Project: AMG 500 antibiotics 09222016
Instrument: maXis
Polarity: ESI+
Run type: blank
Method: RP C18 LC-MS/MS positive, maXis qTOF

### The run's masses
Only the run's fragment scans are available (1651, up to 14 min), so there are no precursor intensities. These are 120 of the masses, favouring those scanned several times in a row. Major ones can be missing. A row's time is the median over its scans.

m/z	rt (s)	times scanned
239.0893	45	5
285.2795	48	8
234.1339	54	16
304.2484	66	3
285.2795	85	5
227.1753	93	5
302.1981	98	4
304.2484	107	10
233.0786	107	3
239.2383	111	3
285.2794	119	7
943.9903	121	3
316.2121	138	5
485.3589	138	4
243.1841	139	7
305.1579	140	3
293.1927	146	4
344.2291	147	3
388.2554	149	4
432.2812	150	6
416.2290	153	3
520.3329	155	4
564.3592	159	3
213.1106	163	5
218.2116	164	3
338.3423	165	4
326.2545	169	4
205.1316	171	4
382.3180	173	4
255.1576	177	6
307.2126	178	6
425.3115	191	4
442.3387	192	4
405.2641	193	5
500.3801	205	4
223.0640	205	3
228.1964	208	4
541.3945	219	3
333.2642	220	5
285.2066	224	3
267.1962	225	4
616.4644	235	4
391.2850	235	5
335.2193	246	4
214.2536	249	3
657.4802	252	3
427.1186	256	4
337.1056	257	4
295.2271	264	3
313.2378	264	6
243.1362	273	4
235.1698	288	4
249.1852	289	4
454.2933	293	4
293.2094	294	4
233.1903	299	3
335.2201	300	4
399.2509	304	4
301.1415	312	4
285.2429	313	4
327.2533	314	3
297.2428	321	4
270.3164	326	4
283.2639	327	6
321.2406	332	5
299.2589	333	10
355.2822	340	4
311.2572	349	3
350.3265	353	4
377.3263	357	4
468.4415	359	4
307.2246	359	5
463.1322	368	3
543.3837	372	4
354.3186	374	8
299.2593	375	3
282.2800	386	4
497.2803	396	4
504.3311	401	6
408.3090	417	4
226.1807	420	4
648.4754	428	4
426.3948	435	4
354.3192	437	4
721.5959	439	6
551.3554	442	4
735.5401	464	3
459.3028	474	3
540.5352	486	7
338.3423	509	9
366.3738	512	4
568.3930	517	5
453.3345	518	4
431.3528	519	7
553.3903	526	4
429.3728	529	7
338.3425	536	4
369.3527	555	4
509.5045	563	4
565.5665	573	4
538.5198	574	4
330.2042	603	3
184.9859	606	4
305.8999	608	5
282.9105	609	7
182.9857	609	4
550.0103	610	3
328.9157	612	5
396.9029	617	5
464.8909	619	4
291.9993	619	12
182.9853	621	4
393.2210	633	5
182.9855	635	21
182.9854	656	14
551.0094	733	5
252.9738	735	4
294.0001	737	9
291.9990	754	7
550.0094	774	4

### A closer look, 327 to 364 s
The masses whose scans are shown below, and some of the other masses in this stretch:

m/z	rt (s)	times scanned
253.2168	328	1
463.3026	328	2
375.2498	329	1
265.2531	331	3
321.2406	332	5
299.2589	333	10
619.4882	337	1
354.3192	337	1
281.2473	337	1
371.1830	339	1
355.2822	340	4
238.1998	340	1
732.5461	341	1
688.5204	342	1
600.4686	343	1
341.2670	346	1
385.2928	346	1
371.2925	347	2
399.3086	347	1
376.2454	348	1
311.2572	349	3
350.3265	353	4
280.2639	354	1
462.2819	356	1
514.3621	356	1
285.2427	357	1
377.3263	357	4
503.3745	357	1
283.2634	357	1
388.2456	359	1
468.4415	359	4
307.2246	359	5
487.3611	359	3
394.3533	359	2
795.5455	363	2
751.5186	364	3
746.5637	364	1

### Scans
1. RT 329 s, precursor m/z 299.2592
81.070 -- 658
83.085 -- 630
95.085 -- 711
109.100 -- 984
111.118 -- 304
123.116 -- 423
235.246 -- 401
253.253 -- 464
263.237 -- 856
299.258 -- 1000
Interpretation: Composition C18H35O3+; not identified further. Estimated probability 1.00.
Peak assignments: m/z 81.070 C6H9+; m/z 83.085 C6H11+; m/z 95.085 C7H11+; m/z 109.100 C8H13+; m/z 123.116 C9H15+; m/z 253.253 C17H33O+ (loss of CH2O2); m/z 263.237 C18H31O+ (loss of 2 H2O); m/z 299.258 precursor

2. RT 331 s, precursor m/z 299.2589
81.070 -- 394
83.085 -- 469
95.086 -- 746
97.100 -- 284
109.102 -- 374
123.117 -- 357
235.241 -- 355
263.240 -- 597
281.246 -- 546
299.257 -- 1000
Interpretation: Likely formula C18H34O3 ([M+H]+, ion C18H35O3+). Estimated probability 0.71.
Candidates for C18H34O3 [M+H]+, with the chance of each: 0.13 FA 18:1+1O, CCCCCCCCC1OC1CCCCCCCC(=O)O; 0.04 9-Oxooctadecanoic acid, CCCCCCCCCC(=O)CCCCCCCC(=O)O; 0.04 10-Oxooctadecanoic acid, CCCCCCCCC(=O)CCCCCCCCC(=O)O; 0.79 other
Peak assignments: m/z 81.070 C6H9+; m/z 83.085 C6H11+; m/z 95.086 C7H11+; m/z 109.102 C8H13+; m/z 123.117 C9H15+; m/z 235.241 C17H31+ (loss of CH2O2 + H2O); m/z 281.246 C18H33O2+ (loss of H2O); m/z 299.257 precursor

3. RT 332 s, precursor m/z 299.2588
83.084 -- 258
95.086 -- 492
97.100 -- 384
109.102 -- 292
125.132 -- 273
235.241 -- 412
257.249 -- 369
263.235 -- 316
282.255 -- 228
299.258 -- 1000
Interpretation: Composition C18H35O3+; not identified further. This scan alone may not settle the call.

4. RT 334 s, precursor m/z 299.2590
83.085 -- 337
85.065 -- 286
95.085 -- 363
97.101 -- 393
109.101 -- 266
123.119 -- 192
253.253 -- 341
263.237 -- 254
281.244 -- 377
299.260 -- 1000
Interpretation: Composition C18H35O3+; not identified further. Estimated probability 0.99.
Peak assignments: m/z 83.085 C6H11+; m/z 85.065 C5H9O+; m/z 95.085 C7H11+; m/z 97.101 C7H13+; m/z 109.101 C8H13+; m/z 253.253 C17H33O+ (loss of CH2O2); m/z 263.237 C18H31O+ (loss of 2 H2O); m/z 299.260 precursor

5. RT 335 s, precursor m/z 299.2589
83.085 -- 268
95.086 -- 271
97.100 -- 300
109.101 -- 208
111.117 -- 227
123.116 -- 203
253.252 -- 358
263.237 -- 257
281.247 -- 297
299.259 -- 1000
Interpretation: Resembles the [M+H]+ spectrum of FA 18:2 (m/z 281.2475); the precursor differs by +H2O. Ion formula C18H35O3+. The scaffold is a hypothesis.
Peak assignments: m/z 83.085 C6H11+; m/z 95.086 C7H11+; m/z 97.100 C7H13+; m/z 109.101 C8H13+; m/z 111.117 C8H15+; m/z 123.116 C9H15+; m/z 263.237 C18H31O+ (loss of 2 H2O); m/z 281.247 C18H33O2+ (loss of H2O); m/z 299.259 precursor

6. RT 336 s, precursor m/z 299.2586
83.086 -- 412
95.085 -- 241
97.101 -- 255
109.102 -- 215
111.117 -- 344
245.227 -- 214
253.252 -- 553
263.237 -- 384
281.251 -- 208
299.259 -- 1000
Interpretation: Likely formula C18H34O3 ([M+H]+, ion C18H35O3+). Estimated probability 0.85.
Peak assignments: m/z 83.086 C6H11+; m/z 95.085 C7H11+; m/z 97.101 C7H13+; m/z 109.102 C8H13+; m/z 111.117 C8H15+; m/z 245.227 C18H29+ (loss of 3 H2O); m/z 253.252 C17H33O+ (loss of CH2O2); m/z 263.237 C18H31O+ (loss of 2 H2O); m/z 299.259 precursor

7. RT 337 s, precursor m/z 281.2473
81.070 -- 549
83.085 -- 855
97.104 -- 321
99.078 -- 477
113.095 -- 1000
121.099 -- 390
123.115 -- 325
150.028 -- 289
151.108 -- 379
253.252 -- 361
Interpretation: Comes out with scan 2, and together they fit one molecule, C18H34O3, as [M+H]+ there and [M+H-H2O]+ here. The ion is then C18H33O2+.

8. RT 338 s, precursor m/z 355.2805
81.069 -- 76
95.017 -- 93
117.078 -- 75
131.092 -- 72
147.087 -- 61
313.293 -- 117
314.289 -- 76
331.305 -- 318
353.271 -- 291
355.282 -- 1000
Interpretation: Fragments with one fitting formula: 81.069 C6H9+.

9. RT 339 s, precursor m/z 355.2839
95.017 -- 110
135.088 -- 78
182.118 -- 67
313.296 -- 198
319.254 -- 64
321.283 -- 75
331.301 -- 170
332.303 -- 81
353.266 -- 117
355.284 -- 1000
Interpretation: Best ion formula, uncertain: C21H39O4+.

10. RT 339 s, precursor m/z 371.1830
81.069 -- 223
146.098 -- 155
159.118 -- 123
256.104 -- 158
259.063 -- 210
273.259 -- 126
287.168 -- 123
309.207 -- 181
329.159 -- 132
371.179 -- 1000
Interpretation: Fragments with one fitting formula: 159.118 C12H15+, 81.069 C6H9+.

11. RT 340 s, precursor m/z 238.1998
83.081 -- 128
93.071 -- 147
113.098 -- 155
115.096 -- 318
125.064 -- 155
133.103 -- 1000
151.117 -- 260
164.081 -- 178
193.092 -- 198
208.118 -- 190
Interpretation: No annotation.

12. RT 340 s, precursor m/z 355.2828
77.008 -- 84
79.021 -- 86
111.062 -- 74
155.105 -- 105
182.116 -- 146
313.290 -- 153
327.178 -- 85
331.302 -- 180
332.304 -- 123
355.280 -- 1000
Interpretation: Best ion formula, uncertain: C19H40NaO4+. This ion alone may not settle the call.

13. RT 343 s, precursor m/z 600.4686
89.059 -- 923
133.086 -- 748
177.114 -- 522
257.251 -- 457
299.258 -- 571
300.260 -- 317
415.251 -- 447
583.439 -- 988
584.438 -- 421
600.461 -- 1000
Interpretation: Fragments with one fitting formula: 133.086 C6H13O3+, 89.059 C4H9O2+.

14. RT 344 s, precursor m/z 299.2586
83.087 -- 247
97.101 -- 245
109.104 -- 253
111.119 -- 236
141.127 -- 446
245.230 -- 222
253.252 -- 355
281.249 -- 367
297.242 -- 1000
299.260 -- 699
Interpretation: Composition C18H35O3+; not identified further.

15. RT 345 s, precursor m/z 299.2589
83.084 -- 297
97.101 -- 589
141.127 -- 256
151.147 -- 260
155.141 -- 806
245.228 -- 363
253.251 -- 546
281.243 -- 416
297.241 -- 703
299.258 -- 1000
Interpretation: Composition C18H35O3+; not identified further. This scan alone may not settle the call.

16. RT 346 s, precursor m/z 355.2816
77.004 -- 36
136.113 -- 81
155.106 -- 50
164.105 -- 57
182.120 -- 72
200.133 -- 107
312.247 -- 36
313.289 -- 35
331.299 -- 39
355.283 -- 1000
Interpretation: No annotation.

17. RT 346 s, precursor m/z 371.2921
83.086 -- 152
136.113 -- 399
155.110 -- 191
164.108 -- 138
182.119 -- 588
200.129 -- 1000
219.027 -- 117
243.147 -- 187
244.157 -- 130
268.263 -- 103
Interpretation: Best ion formula, uncertain: C20H39N2O4+. Estimated probability 0.83.
Peak assignments: m/z 83.086 C6H11+; m/z 164.108 C10H14NO+; m/z 182.119 C10H16NO2+; m/z 200.129 C10H18NO3+; m/z 268.263 C17H34NO+

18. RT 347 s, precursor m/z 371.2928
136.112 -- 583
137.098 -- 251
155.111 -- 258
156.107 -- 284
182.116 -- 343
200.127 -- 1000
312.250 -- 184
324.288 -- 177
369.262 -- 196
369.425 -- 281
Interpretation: Best ion formula, uncertain: C20H39N2O4+. Some main peaks are unassigned, so the spectrum may be mixed.

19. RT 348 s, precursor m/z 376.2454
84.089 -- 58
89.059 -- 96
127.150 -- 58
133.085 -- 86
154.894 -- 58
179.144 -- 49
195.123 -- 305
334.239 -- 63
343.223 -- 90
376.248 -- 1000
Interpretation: Best ion formula, uncertain: C20H35NNaO4+. This ion alone may not settle the call.

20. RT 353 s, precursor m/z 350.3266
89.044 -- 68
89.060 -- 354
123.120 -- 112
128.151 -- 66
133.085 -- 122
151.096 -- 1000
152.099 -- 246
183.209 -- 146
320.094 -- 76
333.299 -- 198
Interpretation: Likely formula C19H40O4 ([M+NH4]+, ion C19H44NO4+). Estimated probability 0.84. Class: Organooxygen compounds.
Candidates for C19H40O4 [M+NH4]+, with the chance of each: 0.48 2-[2-(2-tridecoxyethoxy)ethoxy]ethanol, CCCCCCCCCCCCCOCCOCCOCCO; 0.04 2-[2-(2-tridecan-2-yloxyethoxy)ethoxy]ethanol, CCCCCCCCCCCC(C)OCCOCCOCCO; 0.48 other
Peak assignments: m/z 151.096 C6H15O4+; m/z 333.299 C19H41O4+ (loss of NH3)

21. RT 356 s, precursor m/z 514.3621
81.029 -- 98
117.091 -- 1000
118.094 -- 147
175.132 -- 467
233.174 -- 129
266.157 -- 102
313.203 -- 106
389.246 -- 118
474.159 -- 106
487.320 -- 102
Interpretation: Fragments with one fitting formula: 117.091 C6H13O2+.

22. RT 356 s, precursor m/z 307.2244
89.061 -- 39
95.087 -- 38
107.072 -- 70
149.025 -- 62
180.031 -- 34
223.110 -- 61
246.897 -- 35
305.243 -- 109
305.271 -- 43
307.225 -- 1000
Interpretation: Composition C17H32NaO3+; not identified further. This ion alone may not settle the call.

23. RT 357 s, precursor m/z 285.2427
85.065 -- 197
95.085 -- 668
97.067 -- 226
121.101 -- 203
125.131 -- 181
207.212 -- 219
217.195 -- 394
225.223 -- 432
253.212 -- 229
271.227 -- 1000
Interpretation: Composition C17H33O3+; not identified further.

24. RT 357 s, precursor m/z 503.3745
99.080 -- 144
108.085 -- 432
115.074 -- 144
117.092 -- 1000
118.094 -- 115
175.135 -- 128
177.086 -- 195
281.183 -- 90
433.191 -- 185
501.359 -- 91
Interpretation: Fragments with one fitting formula: 117.092 C6H13O2+.

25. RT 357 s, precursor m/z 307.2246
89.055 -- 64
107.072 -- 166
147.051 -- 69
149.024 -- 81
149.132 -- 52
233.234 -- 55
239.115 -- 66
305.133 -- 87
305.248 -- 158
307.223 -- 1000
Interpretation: Composition C17H32NaO3+; not identified further. This ion alone may not settle the call.

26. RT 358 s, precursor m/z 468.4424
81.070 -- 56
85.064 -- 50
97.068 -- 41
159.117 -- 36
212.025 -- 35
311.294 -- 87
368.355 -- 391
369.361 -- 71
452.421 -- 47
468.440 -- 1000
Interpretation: Best ion formula, uncertain: C29H58NO3+.

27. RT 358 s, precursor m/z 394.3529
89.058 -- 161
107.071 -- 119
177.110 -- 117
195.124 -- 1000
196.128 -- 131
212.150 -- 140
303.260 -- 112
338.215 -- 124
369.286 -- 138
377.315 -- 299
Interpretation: Best ion formula, uncertain: C21H48NO5+.

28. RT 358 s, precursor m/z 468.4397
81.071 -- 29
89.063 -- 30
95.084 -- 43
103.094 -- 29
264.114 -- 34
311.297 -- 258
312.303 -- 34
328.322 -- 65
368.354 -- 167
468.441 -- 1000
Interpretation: Best ion formula, uncertain: C29H58NO3+. This scan alone may not settle the call.

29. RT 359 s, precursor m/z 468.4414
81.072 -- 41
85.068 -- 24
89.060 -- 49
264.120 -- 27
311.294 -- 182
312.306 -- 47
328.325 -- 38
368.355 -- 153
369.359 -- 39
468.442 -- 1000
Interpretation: Likely formula C29H57NO3 ([M+H]+, ion C29H58NO3+).

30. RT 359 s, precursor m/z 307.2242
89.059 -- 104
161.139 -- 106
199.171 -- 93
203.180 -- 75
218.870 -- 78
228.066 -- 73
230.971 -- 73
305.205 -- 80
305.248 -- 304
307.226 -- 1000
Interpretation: Composition C17H32NaO3+; not identified further. This ion alone may not settle the call.

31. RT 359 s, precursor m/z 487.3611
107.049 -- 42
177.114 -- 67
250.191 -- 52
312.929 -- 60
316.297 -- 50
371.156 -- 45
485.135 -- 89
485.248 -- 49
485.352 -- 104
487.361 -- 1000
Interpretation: Not annotated.

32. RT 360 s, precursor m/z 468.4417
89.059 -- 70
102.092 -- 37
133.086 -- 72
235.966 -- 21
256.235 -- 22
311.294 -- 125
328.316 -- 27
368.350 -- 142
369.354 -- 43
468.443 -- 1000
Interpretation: Composition C29H58NO3+; not identified further. Estimated probability 0.90.
Candidates for C29H57NO3 [M+H]+, with the chance of each: 0.20 CCCCCCCCCCCCCCCCCC(=O)OCCN1C(C)(C)CC(O)CC1(C)C; 0.80 other
Peak assignments: m/z 102.092 C5H12NO+; m/z 311.294 C20H39O2+; m/z 368.350 C23H46NO2+; m/z 468.443 precursor

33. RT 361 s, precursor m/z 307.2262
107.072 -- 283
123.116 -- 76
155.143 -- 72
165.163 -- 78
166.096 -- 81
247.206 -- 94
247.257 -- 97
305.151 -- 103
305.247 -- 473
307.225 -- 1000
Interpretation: Best ion formula, uncertain: C17H32NaO3+. This ion alone may not settle the call.

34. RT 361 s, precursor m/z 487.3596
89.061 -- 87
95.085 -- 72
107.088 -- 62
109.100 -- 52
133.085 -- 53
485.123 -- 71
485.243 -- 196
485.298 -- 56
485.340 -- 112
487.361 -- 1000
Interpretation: Fragments with one fitting formula: 95.085 C7H11+, 89.061 C4H9O2+.

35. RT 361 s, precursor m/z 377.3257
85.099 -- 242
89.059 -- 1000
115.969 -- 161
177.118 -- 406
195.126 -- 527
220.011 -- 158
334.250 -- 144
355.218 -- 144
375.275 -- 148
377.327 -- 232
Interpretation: Best ion formula, uncertain: C21H45O5+. Some main peaks are unassigned, so the spectrum may be mixed.

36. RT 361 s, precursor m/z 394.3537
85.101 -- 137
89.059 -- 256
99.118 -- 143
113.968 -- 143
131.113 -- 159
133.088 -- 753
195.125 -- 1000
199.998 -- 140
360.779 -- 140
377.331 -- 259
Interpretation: Fragments with one fitting formula: 99.118 C7H15+, 89.059 C4H9O2+, 85.101 C6H13+.

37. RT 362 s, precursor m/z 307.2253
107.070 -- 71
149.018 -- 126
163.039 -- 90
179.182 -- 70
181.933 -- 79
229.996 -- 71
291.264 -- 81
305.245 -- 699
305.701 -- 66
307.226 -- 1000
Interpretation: Fragments with one fitting formula: 107.070 C4H11O3+.

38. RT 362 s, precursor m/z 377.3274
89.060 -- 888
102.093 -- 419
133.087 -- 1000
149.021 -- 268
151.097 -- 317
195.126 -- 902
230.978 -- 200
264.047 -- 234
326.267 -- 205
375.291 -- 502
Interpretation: Best ion formula, uncertain: C21H45O5+. This scan alone may not settle the call. Some main peaks are unassigned, so the spectrum may be mixed.

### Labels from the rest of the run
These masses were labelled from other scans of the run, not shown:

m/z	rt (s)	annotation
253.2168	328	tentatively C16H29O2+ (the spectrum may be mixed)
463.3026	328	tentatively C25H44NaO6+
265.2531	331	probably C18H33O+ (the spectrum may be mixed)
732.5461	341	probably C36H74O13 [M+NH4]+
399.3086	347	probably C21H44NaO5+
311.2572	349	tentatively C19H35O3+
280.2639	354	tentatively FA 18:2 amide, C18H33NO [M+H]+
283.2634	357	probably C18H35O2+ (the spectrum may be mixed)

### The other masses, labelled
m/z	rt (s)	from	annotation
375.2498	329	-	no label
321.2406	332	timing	probably [M+Na]+ of the molecule that gives 299.2589 (C18H34O3)
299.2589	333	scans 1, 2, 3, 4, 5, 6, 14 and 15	probably C18H34O3 [M+H]+
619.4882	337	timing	probably [2M+Na]+ of the molecule that gives 299.2589 (C18H34O3)
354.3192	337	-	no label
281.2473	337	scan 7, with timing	probably [M+H-H2O]+ of the molecule that gives 299.2589 (C18H34O3)
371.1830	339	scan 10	no label
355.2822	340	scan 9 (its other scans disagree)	tentatively C21H39O4+
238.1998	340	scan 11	no label
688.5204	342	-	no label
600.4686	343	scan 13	no label
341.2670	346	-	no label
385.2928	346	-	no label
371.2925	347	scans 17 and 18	tentatively C20H39N2O4+
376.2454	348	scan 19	tentatively C20H35NNaO4+
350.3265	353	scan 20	probably C19H40O4 [M+NH4]+
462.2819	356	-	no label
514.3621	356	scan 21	no label
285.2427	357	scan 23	probably C17H33O3+
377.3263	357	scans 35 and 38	tentatively C21H45O5+ (the spectrum may be mixed)
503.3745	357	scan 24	no label
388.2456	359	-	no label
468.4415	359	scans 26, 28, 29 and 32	probably C29H57NO3 [M+H]+
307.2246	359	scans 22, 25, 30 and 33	probably C17H32NaO3+
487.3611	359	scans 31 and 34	no label
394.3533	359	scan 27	tentatively C21H48NO5+
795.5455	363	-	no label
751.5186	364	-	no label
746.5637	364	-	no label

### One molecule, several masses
- At 333 s, 4 masses probably come from one molecule, C18H34O3: 299.2589 [M+H]+, 321.2406 [M+Na]+, 281.2473 [M+H-H2O]+ and 619.4882 [2M+Na]+.